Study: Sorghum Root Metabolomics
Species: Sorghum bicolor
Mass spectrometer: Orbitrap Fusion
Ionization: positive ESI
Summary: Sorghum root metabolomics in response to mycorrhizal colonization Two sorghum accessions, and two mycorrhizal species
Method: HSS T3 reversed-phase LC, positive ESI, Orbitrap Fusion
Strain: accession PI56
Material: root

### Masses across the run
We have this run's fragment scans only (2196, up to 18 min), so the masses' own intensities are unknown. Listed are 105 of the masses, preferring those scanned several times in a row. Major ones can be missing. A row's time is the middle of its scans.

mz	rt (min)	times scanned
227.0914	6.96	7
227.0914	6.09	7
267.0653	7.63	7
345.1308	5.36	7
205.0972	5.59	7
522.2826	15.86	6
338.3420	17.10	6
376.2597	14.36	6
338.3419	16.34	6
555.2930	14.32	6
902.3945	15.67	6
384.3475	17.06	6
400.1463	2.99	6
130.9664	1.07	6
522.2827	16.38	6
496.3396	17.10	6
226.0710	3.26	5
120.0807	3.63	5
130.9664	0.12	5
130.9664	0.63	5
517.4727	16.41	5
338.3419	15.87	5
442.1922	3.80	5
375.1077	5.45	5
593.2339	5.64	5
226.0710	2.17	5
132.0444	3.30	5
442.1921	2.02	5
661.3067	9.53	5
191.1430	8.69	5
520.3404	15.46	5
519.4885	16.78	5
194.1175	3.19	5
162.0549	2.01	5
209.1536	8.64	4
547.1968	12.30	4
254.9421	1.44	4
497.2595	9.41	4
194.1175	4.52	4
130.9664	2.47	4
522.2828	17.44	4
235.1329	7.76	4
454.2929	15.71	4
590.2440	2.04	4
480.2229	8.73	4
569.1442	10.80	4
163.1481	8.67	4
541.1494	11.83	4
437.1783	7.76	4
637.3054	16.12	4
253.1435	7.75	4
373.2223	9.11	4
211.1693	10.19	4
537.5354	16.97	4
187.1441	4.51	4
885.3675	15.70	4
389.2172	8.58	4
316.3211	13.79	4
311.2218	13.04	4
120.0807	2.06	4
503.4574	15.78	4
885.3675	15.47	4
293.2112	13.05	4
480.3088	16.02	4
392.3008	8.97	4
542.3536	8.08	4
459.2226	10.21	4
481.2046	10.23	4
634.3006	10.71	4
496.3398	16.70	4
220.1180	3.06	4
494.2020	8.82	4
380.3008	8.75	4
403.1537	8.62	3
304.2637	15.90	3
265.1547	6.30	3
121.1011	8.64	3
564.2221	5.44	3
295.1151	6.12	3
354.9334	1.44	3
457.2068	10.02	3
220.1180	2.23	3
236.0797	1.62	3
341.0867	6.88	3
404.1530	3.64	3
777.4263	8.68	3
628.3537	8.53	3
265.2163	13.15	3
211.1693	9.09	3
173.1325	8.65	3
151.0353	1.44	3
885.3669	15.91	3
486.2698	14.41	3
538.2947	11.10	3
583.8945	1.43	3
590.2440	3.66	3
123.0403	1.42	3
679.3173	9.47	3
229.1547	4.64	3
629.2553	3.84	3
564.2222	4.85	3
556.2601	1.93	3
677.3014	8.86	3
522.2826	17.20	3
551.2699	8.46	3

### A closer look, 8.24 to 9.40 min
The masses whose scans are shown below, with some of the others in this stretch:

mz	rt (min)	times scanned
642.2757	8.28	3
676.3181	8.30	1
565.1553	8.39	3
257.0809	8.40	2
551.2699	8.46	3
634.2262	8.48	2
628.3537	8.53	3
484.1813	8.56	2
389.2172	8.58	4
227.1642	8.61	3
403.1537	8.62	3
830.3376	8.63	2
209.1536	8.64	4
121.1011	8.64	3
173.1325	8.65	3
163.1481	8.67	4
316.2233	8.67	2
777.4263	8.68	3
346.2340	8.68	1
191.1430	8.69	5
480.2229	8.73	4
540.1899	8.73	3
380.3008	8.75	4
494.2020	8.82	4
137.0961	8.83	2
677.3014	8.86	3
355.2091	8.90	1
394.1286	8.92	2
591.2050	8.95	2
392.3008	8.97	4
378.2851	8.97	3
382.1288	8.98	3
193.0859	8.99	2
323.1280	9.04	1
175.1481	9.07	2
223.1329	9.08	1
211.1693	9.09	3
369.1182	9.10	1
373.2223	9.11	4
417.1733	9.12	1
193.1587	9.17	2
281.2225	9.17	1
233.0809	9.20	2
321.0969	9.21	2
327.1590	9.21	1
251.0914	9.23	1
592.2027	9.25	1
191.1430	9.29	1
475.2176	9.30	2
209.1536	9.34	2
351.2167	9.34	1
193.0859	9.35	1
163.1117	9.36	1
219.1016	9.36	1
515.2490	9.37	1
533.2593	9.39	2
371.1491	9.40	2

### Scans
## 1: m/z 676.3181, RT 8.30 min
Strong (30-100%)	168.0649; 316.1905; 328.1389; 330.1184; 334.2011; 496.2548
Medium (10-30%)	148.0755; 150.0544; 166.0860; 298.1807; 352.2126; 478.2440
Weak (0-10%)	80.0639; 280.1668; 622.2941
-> Low-mass fragments fit 168.0649 C8H10NO3+, 166.0860 C9H12NO2+.

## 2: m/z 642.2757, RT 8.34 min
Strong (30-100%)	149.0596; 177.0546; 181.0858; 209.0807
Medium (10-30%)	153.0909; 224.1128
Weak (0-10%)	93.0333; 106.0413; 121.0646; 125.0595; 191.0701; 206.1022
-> C30H44NO14+; most likely C30H40O14 as [M+NH4]+. No structure assigned. Estimated probability 0.90.
Peak formulas, by exact mass:
224.1128 = C8H18NO6+
209.0807 = C11H13O4+
181.0858 = C10H13O3+
177.0546 = C10H9O3+
153.0909 = C9H13O2+
149.0596 = C9H9O2+
125.0595 = C7H9O2+
121.0646 = C8H9O+
93.0333 = C6H5O+

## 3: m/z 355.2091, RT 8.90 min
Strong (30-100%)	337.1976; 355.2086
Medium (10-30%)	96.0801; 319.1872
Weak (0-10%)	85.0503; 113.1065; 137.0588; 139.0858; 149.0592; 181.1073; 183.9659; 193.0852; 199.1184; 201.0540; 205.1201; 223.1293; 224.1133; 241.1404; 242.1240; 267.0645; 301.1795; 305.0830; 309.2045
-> Mass differences fit H2O to 337.1976, 2 H2O to 319.1872. Candidate ion formulas, none certain: C15H27N6O4+, score 0.88. If right, neutral C15H26N6O4, [M+H]+. Under C15H27N6O4+: assigned product ions: 337.1976 C15H25N6O3+, 319.1872 C15H23N6O2+, 242.1240 C9H16N5O3+, 241.1404 C9H17N6O2+, 224.1133 C9H14N5O2+, 223.1293 C9H15N6O+, 199.1184 C8H15N4O2+, 193.0852 C11H13O3+, 181.1073 C8H13N4O+, 149.0592 C9H9O2+, 139.0858 C7H11N2O+, 137.0588 C8H9O2+, 113.1065 C6H13N2+, 96.0801 C6H10N+.

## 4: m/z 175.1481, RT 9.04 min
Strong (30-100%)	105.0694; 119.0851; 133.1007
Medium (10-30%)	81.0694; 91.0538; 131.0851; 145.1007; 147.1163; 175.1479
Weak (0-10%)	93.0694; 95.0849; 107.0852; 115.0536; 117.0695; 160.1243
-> Composition C13H19+; not identified further. Estimated probability 1.00.
Peak formulas, by exact mass:
175.1479 = precursor
147.1163 = C11H15+
145.1007 = C11H13+
133.1007 = C10H13+
131.0851 = C10H11+
119.0851 = C9H11+
117.0695 = C9H9+
107.0852 = C8H11+
105.0694 = C8H9+
95.0849 = C7H11+
93.0694 = C7H9+
91.0538 = C7H7+
81.0694 = C6H9+

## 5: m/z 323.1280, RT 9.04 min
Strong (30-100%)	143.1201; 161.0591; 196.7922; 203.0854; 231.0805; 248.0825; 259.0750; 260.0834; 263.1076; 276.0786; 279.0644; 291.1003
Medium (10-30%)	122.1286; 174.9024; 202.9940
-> Composition C20H19O4+; not identified further. Estimated probability 1.00.
Peak formulas, by exact mass:
291.1003 = C19H15O3+
279.0644 = C17H11O4+
259.0750 = C18H11O2+
248.0825 = C17H12O2+•
231.0805 = C17H11O+
203.0854 = C16H11+
161.0591 = C10H9O2+

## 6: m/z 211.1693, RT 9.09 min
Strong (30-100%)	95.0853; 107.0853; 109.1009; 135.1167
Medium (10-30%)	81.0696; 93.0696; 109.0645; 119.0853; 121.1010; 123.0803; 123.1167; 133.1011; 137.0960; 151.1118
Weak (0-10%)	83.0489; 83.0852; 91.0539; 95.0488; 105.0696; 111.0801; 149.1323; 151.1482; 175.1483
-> Composition C13H23O2+; not identified further. Estimated probability 1.00.
Peak formulas, by exact mass:
175.1483 = C13H19+
151.1482 = C11H19+
151.1118 = C10H15O+
137.0960 = C9H13O+
135.1167 = C10H15+
133.1011 = C10H13+
123.1167 = C9H15+
123.0803 = C8H11O+
121.1010 = C9H13+
111.0801 = C7H11O+
109.1009 = C8H13+
109.0645 = C7H9O+
107.0853 = C8H11+
105.0696 = C8H9+
95.0853 = C7H11+
93.0696 = C7H9+
91.0539 = C7H7+
83.0852 = C6H11+
83.0489 = C5H7O+
81.0696 = C6H9+

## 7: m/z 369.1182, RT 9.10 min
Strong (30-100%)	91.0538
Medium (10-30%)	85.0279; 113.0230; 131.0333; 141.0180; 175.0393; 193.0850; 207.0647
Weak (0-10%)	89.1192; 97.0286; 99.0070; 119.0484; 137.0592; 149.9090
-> Composition C17H21O9+; not identified further. Estimated probability 0.96.
Peak formulas, by exact mass:
207.0647 = C11H11O4+
193.0850 = C11H13O3+
175.0393 = C10H7O3+
141.0180 = C6H5O4+
137.0592 = C8H9O2+
131.0333 = C5H7O4+
119.0484 = C8H7O+
113.0230 = C5H5O3+
99.0070 = C4H3O3+
97.0286 = C5H5O2+
91.0538 = C7H7+
85.0279 = C4H5O2+

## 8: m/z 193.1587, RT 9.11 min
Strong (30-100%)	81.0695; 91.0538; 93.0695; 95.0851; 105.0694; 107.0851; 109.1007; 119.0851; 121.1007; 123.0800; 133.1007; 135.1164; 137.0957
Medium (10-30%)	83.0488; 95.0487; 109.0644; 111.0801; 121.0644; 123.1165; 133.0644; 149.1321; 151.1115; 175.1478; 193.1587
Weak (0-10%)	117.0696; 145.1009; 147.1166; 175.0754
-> Composition C13H21O+; not identified further. Estimated probability 1.00.
Peak formulas, by exact mass:
193.1587 = precursor
175.1478 = C13H19+
151.1115 = C10H15O+
149.1321 = C11H17+
147.1166 = C11H15+
145.1009 = C11H13+
137.0957 = C9H13O+
135.1164 = C10H15+
133.1007 = C10H13+
123.1165 = C9H15+
123.0800 = C8H11O+
121.1007 = C9H13+
121.0644 = C8H9O+
119.0851 = C9H11+
111.0801 = C7H11O+
109.1007 = C8H13+
109.0644 = C7H9O+
107.0851 = C8H11+
105.0694 = C8H9+
95.0851 = C7H11+
95.0487 = C6H7O+
93.0695 = C7H9+
91.0538 = C7H7+
83.0488 = C5H7O+
81.0695 = C6H9+

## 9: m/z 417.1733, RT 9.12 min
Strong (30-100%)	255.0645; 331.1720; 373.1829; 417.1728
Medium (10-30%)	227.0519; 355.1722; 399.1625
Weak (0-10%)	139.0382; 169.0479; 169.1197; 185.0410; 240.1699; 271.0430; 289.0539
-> C17H30NaO10+; most likely C17H30O10 as [M+Na]+. No structure assigned. Estimated probability 0.96.
Peak formulas, by exact mass:
417.1728 = precursor
373.1829 = C16H30NaO8+
355.1722 = C16H28NaO7+
331.1720 = C14H28NaO7+
227.0519 = C8H12NaO6+
169.1197 = C8H18NaO2+
139.0382 = C7H7O3+

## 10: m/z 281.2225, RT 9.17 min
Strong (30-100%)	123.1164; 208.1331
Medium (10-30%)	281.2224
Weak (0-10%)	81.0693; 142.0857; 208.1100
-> C16H29N2O2+; most likely C16H28N2O2 as [M+H]+. No structure assigned. Estimated probability 0.97.
Structure candidates for C16H28N2O2 [M+H]+, most likely first:
CC(C)C1CC(=O)N(C2CC(C)(C)NC(C)(C)C2)C1=O: 0.23
CCCC1CC(=O)N(C2CC(C)(C)NC(C)(C)C2)C1=O: 0.08
none of these: 0.69
Peak formulas, by exact mass:
281.2224 = precursor
208.1331 = C12H18NO2+
142.0857 = C7H12NO2+
123.1164 = C9H15+
81.0693 = C6H9+

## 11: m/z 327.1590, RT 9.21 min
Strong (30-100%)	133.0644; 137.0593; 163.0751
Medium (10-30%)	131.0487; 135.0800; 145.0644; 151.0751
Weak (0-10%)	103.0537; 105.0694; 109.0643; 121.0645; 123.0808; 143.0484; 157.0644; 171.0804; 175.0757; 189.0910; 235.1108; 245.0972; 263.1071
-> Composition C20H23O4+; not identified further. Estimated probability 1.00.
Peak formulas, by exact mass:
235.1108 = C17H15O+
189.0910 = C12H13O2+
163.0751 = C10H11O2+
151.0751 = C9H11O2+
145.0644 = C10H9O+
137.0593 = C8H9O2+
135.0800 = C9H11O+
133.0644 = C9H9O+
131.0487 = C9H7O+
121.0645 = C8H9O+
109.0643 = C7H9O+
105.0694 = C8H9+
103.0537 = C8H7+

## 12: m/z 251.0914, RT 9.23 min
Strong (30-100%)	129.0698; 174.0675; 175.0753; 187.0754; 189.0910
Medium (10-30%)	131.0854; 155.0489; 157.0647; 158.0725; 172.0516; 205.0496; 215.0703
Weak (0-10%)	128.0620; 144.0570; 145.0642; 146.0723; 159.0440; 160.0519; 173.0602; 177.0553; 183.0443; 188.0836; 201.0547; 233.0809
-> C13H15O5+; most likely C13H14O5 as [M+H]+. No structure assigned. Estimated probability 0.98.
Peak formulas, by exact mass:
233.0809 = C13H13O4+
215.0703 = C13H11O3+
205.0496 = C11H9O4+
201.0547 = C12H9O3+
189.0910 = C12H13O2+
187.0754 = C12H11O2+
183.0443 = C12H7O2+
175.0753 = C11H11O2+
174.0675 = C11H10O2+•
172.0516 = C11H8O2+•
158.0725 = C11H10O+•
157.0647 = C11H9O+
155.0489 = C11H7O+
145.0642 = C10H9O+
131.0854 = C10H11+
129.0698 = C10H9+

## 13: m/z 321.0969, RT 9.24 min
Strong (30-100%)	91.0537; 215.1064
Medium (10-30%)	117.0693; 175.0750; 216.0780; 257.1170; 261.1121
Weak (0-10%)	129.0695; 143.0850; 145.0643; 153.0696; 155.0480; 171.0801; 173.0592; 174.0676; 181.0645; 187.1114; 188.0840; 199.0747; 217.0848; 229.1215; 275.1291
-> Ion formula probably C16H17O7+. Estimated probability 0.52.
Peak formulas, by exact mass:
217.0848 = C13H13O3+
216.0780 = C13H12O3+•
215.1064 = C14H15O2+
199.0747 = C13H11O2+
187.1114 = C13H15O+
181.0645 = C13H9O+
175.0750 = C11H11O2+
173.0592 = C11H9O2+
171.0801 = C12H11O+
145.0643 = C10H9O+
143.0850 = C11H11+
129.0695 = C10H9+
117.0693 = C9H9+
91.0537 = C7H7+

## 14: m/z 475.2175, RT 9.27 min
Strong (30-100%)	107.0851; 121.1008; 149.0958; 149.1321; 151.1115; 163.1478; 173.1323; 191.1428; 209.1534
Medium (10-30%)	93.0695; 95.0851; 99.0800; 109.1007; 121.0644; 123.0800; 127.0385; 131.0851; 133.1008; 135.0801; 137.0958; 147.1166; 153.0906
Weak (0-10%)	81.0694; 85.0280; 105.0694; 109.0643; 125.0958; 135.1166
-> Composition C22H35O11+; not identified further. Estimated probability 1.00.
Peak formulas, by exact mass:
209.1534 = C13H21O2+
191.1428 = C13H19O+
173.1323 = C13H17+
163.1478 = C12H19+
153.0906 = C9H13O2+
151.1115 = C10H15O+
149.1321 = C11H17+
149.0958 = C10H13O+
147.1166 = C11H15+
137.0958 = C9H13O+
135.1166 = C10H15+
135.0801 = C9H11O+
133.1008 = C10H13+
131.0851 = C10H11+
127.0385 = C6H7O3+
125.0958 = C8H13O+
123.0800 = C8H11O+
121.1008 = C9H13+
121.0644 = C8H9O+
109.1007 = C8H13+
109.0643 = C7H9O+
107.0851 = C8H11+
105.0694 = C8H9+
99.0800 = C6H11O+
95.0851 = C7H11+
93.0695 = C7H9+
85.0280 = C4H5O2+
81.0694 = C6H9+

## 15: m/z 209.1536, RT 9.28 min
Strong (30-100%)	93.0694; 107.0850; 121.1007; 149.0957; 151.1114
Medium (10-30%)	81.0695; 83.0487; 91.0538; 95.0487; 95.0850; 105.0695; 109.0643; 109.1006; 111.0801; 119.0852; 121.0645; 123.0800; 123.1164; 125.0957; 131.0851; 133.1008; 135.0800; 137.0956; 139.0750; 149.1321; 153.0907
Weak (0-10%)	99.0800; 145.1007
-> Composition C13H21O2+; not identified further. Estimated probability 1.00.
Peak formulas, by exact mass:
153.0907 = C9H13O2+
151.1114 = C10H15O+
149.1321 = C11H17+
149.0957 = C10H13O+
145.1007 = C11H13+
139.0750 = C8H11O2+
137.0956 = C9H13O+
135.0800 = C9H11O+
133.1008 = C10H13+
131.0851 = C10H11+
125.0957 = C8H13O+
123.1164 = C9H15+
123.0800 = C8H11O+
121.1007 = C9H13+
121.0645 = C8H9O+
119.0852 = C9H11+
111.0801 = C7H11O+
109.1006 = C8H13+
109.0643 = C7H9O+
107.0850 = C8H11+
105.0695 = C8H9+
99.0800 = C6H11O+
95.0850 = C7H11+
95.0487 = C6H7O+
93.0694 = C7H9+
91.0538 = C7H7+
83.0487 = C5H7O+
81.0695 = C6H9+

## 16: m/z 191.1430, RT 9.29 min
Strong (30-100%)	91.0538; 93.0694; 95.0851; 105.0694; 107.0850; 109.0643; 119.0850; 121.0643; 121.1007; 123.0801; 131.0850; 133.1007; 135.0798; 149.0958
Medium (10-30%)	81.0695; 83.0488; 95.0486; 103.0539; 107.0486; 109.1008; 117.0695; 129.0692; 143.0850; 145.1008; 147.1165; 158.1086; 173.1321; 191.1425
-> Composition C13H19O+; not identified further. Estimated probability 1.00.
Peak formulas, by exact mass:
191.1425 = precursor
173.1321 = C13H17+
158.1086 = C12H14+•
149.0958 = C10H13O+
147.1165 = C11H15+
145.1008 = C11H13+
143.0850 = C11H11+
135.0798 = C9H11O+
133.1007 = C10H13+
131.0850 = C10H11+
129.0692 = C10H9+
123.0801 = C8H11O+
121.1007 = C9H13+
121.0643 = C8H9O+
119.0850 = C9H11+
117.0695 = C9H9+
109.1008 = C8H13+
109.0643 = C7H9O+
107.0850 = C8H11+
107.0486 = C7H7O+
105.0694 = C8H9+
103.0539 = C8H7+
95.0851 = C7H11+
95.0486 = C6H7O+
93.0694 = C7H9+
91.0538 = C7H7+
83.0488 = C5H7O+
81.0695 = C6H9+

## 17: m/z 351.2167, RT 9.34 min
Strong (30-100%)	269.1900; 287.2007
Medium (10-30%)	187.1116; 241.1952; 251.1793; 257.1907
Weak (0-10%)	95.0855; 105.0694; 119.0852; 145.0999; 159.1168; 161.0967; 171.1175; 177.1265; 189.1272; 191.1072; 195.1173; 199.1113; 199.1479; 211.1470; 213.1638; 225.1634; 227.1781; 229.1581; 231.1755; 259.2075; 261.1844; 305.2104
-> C20H31O5+; most likely C20H30O5 as [M+H]+. No structure assigned. Estimated probability 0.94.
Peak formulas, by exact mass:
305.2104 = C19H29O3+
269.1900 = C19H25O+
261.1844 = C17H25O2+
251.1793 = C19H23+
241.1952 = C18H25+
229.1581 = C16H21O+
227.1781 = C17H23+
225.1634 = C17H21+
213.1638 = C16H21+
199.1479 = C15H19+
189.1272 = C13H17O+
187.1116 = C13H15O+
177.1265 = C12H17O+
159.1168 = C12H15+
145.0999 = C11H13+
119.0852 = C9H11+
105.0694 = C8H9+
95.0855 = C7H11+

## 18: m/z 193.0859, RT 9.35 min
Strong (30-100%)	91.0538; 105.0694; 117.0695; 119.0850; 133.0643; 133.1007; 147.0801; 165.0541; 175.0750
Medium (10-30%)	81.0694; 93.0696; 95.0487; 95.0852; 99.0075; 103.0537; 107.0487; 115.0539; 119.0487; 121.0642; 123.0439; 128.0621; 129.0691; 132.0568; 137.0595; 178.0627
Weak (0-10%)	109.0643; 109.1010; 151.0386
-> Composition C11H13O3+; not identified further. Estimated probability 1.00.
Peak formulas, by exact mass:
178.0627 = C10H10O3+•
175.0750 = C11H11O2+
165.0541 = C9H9O3+
151.0386 = C8H7O3+
147.0801 = C10H11O+
137.0595 = C8H9O2+
133.0643 = C9H9O+
132.0568 = C9H8O+•
129.0691 = C10H9+
128.0621 = C10H8+•
123.0439 = C7H7O2+
121.0642 = C8H9O+
119.0850 = C9H11+
119.0487 = C8H7O+
117.0695 = C9H9+
115.0539 = C9H7+
109.1010 = C8H13+
109.0643 = C7H9O+
107.0487 = C7H7O+
105.0694 = C8H9+
103.0537 = C8H7+
99.0075 = C4H3O3+
95.0852 = C7H11+
95.0487 = C6H7O+
93.0696 = C7H9+
91.0538 = C7H7+
81.0694 = C6H9+

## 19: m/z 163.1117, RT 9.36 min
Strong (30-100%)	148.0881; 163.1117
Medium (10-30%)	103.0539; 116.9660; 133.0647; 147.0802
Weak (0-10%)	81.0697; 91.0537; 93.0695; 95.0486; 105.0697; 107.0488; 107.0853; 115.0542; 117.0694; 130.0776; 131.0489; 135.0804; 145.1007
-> Composition C11H15O+; not identified further. Estimated probability 1.00.
Peak formulas, by exact mass:
163.1117 = precursor
148.0881 = C10H12O+•
147.0802 = C10H11O+
145.1007 = C11H13+
135.0804 = C9H11O+
133.0647 = C9H9O+
117.0694 = C9H9+
107.0853 = C8H11+
107.0488 = C7H7O+
105.0697 = C8H9+
103.0539 = C8H7+
95.0486 = C6H7O+
93.0695 = C7H9+
91.0537 = C7H7+

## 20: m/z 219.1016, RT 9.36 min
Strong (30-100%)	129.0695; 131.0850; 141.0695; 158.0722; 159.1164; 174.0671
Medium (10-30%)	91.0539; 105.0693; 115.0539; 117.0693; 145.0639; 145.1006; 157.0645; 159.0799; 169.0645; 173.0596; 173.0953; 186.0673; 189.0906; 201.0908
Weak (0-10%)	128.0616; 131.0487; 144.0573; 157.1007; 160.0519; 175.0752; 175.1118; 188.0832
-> Composition C13H15O3+; not identified further. Estimated probability 1.00.
Peak formulas, by exact mass:
201.0908 = C13H13O2+
189.0906 = C12H13O2+
186.0673 = C12H10O2+•
175.1118 = C12H15O+
175.0752 = C11H11O2+
174.0671 = C11H10O2+•
173.0953 = C12H13O+
173.0596 = C11H9O2+
169.0645 = C12H9O+
159.0799 = C11H11O+
158.0722 = C11H10O+•
157.1007 = C12H13+
157.0645 = C11H9O+
145.1006 = C11H13+
145.0639 = C10H9O+
141.0695 = C11H9+
131.0850 = C10H11+
131.0487 = C9H7O+
129.0695 = C10H9+
117.0693 = C9H9+
115.0539 = C9H7+
105.0693 = C8H9+
91.0539 = C7H7+

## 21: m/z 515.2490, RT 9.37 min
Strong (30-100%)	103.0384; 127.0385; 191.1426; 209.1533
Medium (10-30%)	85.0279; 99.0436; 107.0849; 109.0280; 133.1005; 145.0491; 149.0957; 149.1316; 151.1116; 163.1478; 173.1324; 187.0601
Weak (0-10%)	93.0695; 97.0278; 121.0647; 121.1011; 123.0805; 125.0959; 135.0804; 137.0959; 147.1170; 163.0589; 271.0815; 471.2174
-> C25H39O11+; most likely C25H38O11 as [M+H]+. No structure assigned. Estimated probability 0.80.
Structure candidates for C25H38O11 [M+H]+, most likely first:
CC1=CC(=O)CC(C)(C)C1C=CC(C)OC1OC(CO)C(O)C(OC(=O)CC(C)(O)CC(=O)O)C1O (in silico): 0.08
CC1=CC(=O)CC(C)(C)C1C=CC(C)OC1OC(COC(=O)CC(C)(O)CC(=O)O)C(O)C(O)C1O (in silico): 0.06
none of these: 0.86
Peak formulas, by exact mass:
209.1533 = C13H21O2+
191.1426 = C13H19O+
187.0601 = C8H11O5+
173.1324 = C13H17+
163.1478 = C12H19+
163.0589 = C6H11O5+
151.1116 = C10H15O+
149.1316 = C11H17+
149.0957 = C10H13O+
147.1170 = C11H15+
145.0491 = C6H9O4+
137.0959 = C9H13O+
135.0804 = C9H11O+
133.1005 = C10H13+
127.0385 = C6H7O3+
125.0959 = C8H13O+
123.0805 = C8H11O+
121.1011 = C9H13+
121.0647 = C8H9O+
109.0280 = C6H5O2+
107.0849 = C8H11+
103.0384 = C4H7O3+
99.0436 = C5H7O2+
97.0278 = C5H5O2+
93.0695 = C7H9+
85.0279 = C4H5O2+

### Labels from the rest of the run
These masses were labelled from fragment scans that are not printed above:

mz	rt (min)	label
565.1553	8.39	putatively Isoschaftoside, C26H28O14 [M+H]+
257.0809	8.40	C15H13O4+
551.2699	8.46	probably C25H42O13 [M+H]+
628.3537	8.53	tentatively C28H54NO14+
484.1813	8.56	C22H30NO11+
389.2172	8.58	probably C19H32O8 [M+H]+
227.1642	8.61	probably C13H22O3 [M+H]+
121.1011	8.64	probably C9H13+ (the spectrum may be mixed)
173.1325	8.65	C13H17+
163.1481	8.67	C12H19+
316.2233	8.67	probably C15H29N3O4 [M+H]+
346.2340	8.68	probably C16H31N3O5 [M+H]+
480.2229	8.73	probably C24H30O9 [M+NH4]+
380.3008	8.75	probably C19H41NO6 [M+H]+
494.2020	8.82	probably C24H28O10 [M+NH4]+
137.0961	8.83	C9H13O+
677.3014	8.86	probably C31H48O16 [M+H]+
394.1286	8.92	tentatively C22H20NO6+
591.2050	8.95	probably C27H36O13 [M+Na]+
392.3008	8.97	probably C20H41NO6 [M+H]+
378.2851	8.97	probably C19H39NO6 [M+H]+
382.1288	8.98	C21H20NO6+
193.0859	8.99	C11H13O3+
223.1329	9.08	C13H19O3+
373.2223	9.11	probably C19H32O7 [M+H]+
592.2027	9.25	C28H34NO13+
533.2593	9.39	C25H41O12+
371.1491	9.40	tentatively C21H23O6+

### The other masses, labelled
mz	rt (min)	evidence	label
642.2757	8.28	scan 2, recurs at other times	probably C30H40O14 [M+NH4]+ (perhaps background, or a peak's tail)
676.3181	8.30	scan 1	unknown
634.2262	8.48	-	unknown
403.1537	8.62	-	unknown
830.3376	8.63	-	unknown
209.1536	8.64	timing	probably [M+H-H2O]+ of the molecule that gives 227.1642 (C13H22O3)
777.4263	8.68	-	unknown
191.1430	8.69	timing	probably [M+H-2H2O]+ of the molecule that gives 227.1642 (C13H22O3)
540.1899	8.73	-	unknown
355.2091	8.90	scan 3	unknown
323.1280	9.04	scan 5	C20H19O4+
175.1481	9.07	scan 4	C13H19+
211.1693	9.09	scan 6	C13H23O2+
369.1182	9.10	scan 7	C17H21O9+
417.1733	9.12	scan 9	probably C17H30O10 [M+Na]+
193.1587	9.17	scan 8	C13H21O+
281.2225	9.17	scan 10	probably C16H28N2O2 [M+H]+
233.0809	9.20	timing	probably [M+H-H2O]+ of the molecule that gives 251.0914 (C13H14O5)
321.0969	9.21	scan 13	tentatively C16H17O7+
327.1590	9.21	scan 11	C20H23O4+
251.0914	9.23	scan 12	probably C13H14O5 [M+H]+
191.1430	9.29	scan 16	C13H19O+
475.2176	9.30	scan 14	C22H35O11+
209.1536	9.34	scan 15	C13H21O2+
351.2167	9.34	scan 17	probably C20H30O5 [M+H]+
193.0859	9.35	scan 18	C11H13O3+
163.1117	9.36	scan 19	C11H15O+
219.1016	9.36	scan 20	C13H15O3+
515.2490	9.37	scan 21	probably C25H38O11 [M+H]+

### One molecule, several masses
- At 8.61 min, 3 masses probably come from one molecule, C13H22O3: 227.1642 [M+H]+, 209.1536 [M+H-H2O]+ and 191.1430 [M+H-2H2O]+.
- At 9.23 min, 2 masses probably come from one molecule, C13H14O5: 251.0914 [M+H]+ and 233.0809 [M+H-H2O]+.